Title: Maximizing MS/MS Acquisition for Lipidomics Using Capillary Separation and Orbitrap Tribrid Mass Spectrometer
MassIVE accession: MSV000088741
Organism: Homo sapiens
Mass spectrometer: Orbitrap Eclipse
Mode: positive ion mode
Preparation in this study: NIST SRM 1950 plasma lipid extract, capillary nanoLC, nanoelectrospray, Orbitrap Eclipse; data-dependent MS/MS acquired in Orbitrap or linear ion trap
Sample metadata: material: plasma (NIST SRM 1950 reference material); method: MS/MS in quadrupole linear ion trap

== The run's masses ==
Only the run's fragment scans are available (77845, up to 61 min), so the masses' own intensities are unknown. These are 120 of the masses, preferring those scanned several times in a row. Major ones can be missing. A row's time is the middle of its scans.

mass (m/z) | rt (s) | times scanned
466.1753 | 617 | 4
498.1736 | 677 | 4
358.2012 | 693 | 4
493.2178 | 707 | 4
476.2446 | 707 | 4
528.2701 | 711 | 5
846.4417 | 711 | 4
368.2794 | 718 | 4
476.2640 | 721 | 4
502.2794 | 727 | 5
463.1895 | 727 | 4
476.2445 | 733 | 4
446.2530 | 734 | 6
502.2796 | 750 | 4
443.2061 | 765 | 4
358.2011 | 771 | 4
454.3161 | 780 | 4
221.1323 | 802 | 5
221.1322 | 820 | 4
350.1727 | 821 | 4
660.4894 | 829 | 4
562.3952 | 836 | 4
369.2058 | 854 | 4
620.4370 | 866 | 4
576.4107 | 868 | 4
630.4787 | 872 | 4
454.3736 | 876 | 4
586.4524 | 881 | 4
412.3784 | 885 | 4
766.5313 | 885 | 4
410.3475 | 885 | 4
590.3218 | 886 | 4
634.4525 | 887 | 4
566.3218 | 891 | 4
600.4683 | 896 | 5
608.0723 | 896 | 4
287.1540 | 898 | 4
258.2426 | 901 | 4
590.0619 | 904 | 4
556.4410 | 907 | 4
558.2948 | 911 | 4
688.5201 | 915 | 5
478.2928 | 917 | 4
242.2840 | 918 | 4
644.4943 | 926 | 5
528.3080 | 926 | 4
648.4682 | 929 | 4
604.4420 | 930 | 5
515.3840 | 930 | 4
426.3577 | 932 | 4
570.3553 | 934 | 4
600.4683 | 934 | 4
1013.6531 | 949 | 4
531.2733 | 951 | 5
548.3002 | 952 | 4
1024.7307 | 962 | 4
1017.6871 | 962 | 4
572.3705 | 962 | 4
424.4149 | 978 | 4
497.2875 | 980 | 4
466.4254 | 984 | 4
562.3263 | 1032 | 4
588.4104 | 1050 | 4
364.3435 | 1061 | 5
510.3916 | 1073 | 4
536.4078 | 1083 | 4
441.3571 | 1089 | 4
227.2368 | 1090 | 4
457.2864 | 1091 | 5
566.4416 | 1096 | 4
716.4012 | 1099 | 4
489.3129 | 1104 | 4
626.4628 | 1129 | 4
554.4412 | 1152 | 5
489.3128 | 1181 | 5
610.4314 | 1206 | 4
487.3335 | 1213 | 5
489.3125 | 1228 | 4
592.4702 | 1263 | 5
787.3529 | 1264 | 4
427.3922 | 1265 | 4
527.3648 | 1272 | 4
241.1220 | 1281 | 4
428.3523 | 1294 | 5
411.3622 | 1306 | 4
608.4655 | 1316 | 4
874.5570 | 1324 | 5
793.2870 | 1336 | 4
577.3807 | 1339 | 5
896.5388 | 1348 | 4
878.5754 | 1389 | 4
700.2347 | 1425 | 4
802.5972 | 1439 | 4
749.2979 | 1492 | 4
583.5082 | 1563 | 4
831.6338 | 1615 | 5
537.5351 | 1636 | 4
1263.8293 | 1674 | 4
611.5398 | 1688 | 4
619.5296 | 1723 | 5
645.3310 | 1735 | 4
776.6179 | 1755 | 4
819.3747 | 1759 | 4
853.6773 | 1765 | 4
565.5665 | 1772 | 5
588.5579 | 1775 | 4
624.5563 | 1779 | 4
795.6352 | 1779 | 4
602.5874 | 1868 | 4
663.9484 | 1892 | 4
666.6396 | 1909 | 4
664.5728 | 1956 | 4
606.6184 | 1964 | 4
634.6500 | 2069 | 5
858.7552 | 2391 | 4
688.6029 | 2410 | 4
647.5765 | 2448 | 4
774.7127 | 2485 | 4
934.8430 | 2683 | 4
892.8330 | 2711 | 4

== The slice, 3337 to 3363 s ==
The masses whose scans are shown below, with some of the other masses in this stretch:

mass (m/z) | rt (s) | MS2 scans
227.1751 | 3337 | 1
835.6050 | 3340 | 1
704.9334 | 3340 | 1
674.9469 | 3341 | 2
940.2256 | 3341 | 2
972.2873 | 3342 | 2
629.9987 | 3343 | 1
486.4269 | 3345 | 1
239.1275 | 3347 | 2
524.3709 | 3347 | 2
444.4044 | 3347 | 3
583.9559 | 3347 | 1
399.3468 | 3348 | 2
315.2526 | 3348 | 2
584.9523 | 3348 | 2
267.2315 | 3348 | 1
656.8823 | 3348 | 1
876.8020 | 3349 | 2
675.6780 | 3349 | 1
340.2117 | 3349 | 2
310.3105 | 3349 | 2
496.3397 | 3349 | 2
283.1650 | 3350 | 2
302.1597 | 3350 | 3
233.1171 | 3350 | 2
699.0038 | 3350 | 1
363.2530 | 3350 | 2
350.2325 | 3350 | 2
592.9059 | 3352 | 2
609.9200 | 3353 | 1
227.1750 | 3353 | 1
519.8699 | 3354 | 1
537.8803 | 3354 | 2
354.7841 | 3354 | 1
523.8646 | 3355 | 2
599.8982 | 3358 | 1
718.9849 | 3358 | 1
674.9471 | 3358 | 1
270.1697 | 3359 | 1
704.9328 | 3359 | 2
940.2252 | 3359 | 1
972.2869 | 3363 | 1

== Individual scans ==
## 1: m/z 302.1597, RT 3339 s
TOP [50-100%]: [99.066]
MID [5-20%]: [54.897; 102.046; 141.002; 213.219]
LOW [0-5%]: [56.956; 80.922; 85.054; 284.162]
The ion is C14H24NO6+. This scan alone may not settle the call.

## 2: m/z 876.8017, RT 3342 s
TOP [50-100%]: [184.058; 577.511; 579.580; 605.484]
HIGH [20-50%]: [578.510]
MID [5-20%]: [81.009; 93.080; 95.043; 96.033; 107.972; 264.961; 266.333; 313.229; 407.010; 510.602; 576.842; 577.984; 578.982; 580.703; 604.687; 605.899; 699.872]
Tentative composition C55H106NO6+.

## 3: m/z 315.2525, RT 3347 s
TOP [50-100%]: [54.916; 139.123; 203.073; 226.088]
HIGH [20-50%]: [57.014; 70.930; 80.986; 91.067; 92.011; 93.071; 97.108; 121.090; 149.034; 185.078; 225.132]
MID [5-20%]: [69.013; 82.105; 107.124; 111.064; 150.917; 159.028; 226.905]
Tentative composition C18H35O4+. This scan alone may not settle the call. Much of the strong signal is not assigned to this ion.

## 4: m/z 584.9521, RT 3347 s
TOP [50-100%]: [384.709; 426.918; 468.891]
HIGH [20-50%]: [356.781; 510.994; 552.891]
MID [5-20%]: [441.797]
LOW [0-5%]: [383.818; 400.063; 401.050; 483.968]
Likely inorganic or metal-containing ion.

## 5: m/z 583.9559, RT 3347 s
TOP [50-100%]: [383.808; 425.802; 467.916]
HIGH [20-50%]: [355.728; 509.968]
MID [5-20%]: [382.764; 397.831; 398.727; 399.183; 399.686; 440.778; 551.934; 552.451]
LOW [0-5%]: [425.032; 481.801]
Likely inorganic or metal-containing ion.

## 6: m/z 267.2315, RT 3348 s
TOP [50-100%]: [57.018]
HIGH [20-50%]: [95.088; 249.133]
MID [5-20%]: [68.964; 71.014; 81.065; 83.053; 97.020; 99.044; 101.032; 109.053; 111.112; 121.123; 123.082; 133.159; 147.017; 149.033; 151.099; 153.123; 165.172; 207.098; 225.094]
Tentative composition C17H31O2+. This scan alone may not settle the call. Much of the strong signal is not assigned to this ion.

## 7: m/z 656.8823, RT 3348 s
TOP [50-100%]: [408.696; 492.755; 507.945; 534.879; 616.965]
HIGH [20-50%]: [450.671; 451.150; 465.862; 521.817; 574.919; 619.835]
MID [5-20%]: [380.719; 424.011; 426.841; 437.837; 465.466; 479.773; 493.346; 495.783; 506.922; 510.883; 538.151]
Likely inorganic or metal-containing ion.

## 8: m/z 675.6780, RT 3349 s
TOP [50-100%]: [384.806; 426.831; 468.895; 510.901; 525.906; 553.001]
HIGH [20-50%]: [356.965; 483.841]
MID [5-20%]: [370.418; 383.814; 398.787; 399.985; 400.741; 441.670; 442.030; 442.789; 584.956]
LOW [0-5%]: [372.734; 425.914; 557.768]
Likely inorganic or metal-containing ion.

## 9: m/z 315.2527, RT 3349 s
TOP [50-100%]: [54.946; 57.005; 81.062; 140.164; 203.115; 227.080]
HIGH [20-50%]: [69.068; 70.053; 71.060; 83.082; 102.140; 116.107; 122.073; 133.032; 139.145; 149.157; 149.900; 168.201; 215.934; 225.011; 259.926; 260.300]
Tentative composition C18H35O4+. This scan alone may not settle the call. Much of the strong signal is not assigned to this ion.

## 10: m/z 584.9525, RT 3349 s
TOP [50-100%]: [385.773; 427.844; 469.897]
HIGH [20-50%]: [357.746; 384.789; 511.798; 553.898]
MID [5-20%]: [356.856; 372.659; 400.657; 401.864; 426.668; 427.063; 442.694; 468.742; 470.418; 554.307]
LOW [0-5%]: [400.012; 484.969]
Likely inorganic or metal-containing ion.

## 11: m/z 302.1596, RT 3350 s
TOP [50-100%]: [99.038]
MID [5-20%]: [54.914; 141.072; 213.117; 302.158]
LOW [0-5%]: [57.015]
The ion is C14H24NO6+. This scan alone may not settle the call. Much of the strong signal is not assigned to this ion.

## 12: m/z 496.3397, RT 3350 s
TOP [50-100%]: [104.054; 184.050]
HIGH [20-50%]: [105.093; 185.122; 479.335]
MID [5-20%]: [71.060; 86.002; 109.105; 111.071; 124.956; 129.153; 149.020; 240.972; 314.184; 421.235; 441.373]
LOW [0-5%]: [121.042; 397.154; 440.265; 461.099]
The ion is C24H51NO7P+. This scan alone may not settle the call. Much of the strong signal is not assigned to this ion.

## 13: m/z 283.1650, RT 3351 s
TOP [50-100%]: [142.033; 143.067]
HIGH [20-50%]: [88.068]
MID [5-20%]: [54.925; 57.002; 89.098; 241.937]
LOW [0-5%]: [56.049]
Tentative composition C14H23N2O4+. This scan alone may not settle the call. Much of the strong signal is not assigned to this ion.

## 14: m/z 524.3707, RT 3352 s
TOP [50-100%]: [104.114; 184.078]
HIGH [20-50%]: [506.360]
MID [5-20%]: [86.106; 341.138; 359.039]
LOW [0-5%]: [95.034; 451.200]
The ion is C26H55NO7P+. Much of the strong signal is not assigned to this ion.

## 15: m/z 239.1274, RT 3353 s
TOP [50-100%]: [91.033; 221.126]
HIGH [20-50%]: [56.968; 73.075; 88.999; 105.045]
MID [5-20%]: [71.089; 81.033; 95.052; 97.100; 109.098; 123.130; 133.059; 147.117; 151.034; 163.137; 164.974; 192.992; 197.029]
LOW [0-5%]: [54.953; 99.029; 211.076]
No annotation.

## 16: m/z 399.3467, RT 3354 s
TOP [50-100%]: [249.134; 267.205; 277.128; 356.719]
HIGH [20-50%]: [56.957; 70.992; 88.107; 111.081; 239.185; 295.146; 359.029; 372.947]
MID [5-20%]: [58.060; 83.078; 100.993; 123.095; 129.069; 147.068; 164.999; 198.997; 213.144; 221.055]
Tentative composition C24H47O4+. Much of the strong signal is not assigned to this ion.

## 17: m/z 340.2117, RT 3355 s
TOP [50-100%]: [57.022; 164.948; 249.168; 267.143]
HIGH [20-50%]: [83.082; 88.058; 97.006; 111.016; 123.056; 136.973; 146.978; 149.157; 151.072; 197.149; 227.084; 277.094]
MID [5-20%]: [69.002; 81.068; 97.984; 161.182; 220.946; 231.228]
Tentative composition C18H30NO5+.

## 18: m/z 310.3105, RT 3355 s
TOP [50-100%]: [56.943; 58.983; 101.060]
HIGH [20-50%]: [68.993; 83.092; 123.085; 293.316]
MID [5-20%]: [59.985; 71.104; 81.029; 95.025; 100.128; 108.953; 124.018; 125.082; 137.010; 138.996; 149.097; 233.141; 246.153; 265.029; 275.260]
Tentative composition C20H40NO+. Much of the strong signal is not assigned to this ion.

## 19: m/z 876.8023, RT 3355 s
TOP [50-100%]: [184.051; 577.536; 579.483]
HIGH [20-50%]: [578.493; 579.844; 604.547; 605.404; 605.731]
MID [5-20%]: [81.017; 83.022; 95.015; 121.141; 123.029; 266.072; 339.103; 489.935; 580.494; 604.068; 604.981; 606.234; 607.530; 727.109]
Tentative composition C55H106NO6+.

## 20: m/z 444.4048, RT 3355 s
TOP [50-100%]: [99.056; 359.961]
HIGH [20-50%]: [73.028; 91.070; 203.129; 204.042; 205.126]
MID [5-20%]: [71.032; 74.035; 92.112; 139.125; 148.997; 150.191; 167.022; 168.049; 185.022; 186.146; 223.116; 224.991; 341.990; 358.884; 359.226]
Tentative composition C26H54NO4+. Much of the strong signal is not assigned to this ion.

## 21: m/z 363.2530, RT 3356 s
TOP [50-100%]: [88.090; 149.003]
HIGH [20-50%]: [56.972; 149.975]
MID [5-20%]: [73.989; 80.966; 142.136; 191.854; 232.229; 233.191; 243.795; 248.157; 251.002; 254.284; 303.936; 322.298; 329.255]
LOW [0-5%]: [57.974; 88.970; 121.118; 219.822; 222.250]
Tentative composition C22H35O4+. Much of the strong signal is not assigned to this ion.

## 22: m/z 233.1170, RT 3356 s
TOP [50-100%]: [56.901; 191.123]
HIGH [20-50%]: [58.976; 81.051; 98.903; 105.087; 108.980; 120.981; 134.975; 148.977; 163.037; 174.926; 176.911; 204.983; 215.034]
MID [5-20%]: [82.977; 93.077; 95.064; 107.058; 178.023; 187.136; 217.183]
Not annotated.

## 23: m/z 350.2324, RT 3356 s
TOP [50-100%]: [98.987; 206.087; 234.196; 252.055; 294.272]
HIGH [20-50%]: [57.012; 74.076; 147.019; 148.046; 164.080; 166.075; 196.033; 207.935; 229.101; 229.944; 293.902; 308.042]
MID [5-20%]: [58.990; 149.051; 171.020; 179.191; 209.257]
Tentative composition C20H32NO4+. Much of the strong signal is not assigned to this ion.

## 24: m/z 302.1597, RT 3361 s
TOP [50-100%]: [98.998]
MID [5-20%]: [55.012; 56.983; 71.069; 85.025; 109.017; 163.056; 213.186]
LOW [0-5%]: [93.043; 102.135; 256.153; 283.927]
The ion is C14H24NO6+. This scan alone may not settle the call. Much of the strong signal is not assigned to this ion.

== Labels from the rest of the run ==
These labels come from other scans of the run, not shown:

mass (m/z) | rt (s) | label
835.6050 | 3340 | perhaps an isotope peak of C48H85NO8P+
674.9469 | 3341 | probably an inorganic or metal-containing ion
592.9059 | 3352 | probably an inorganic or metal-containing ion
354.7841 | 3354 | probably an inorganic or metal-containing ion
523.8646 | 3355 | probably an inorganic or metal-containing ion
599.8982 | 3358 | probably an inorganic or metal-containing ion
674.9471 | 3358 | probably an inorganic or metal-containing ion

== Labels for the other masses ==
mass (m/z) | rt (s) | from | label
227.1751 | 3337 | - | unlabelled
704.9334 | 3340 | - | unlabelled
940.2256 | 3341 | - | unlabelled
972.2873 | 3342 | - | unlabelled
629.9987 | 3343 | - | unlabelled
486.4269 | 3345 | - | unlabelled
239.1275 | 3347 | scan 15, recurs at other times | unlabelled (perhaps background, or a peak's tail)
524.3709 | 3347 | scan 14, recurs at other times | probably C26H55NO7P+ (the spectrum may be mixed) (perhaps background, or a peak's tail)
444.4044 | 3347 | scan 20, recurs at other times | tentatively C26H54NO4+ (the spectrum may be mixed) (perhaps background, or a peak's tail)
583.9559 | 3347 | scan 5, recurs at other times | probably an inorganic or metal-containing ion (perhaps background, or a peak's tail)
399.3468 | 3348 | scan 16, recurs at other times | tentatively C24H47O4+ (the spectrum may be mixed) (perhaps background, or a peak's tail)
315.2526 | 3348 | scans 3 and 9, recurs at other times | tentatively C18H35O4+ (the spectrum may be mixed) (perhaps background, or a peak's tail)
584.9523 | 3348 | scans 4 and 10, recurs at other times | probably an inorganic or metal-containing ion (perhaps background, or a peak's tail)
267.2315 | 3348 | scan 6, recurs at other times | tentatively C17H31O2+ (the spectrum may be mixed) (perhaps background, or a peak's tail)
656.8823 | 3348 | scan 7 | probably an inorganic or metal-containing ion
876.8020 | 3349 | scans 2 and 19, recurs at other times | tentatively C55H106NO6+ (perhaps background, or a peak's tail)
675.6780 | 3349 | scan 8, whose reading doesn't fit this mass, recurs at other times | unlabelled (perhaps background, or a peak's tail)
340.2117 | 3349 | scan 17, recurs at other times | tentatively C18H30NO5+ (perhaps background, or a peak's tail)
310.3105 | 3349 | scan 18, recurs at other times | tentatively C20H40NO+ (the spectrum may be mixed) (perhaps background, or a peak's tail)
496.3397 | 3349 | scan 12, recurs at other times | probably C24H51NO7P+ (the spectrum may be mixed) (perhaps background, or a peak's tail)
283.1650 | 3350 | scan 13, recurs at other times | tentatively C14H23N2O4+ (the spectrum may be mixed) (perhaps background, or a peak's tail)
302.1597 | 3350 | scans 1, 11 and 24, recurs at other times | probably C14H24NO6+ (perhaps background, or a peak's tail)
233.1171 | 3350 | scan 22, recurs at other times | unlabelled (perhaps background, or a peak's tail)
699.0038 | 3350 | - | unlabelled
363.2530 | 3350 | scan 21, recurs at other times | tentatively C22H35O4+ (the spectrum may be mixed) (perhaps background, or a peak's tail)
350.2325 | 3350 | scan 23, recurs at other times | tentatively C20H32NO4+ (the spectrum may be mixed) (perhaps background, or a peak's tail)
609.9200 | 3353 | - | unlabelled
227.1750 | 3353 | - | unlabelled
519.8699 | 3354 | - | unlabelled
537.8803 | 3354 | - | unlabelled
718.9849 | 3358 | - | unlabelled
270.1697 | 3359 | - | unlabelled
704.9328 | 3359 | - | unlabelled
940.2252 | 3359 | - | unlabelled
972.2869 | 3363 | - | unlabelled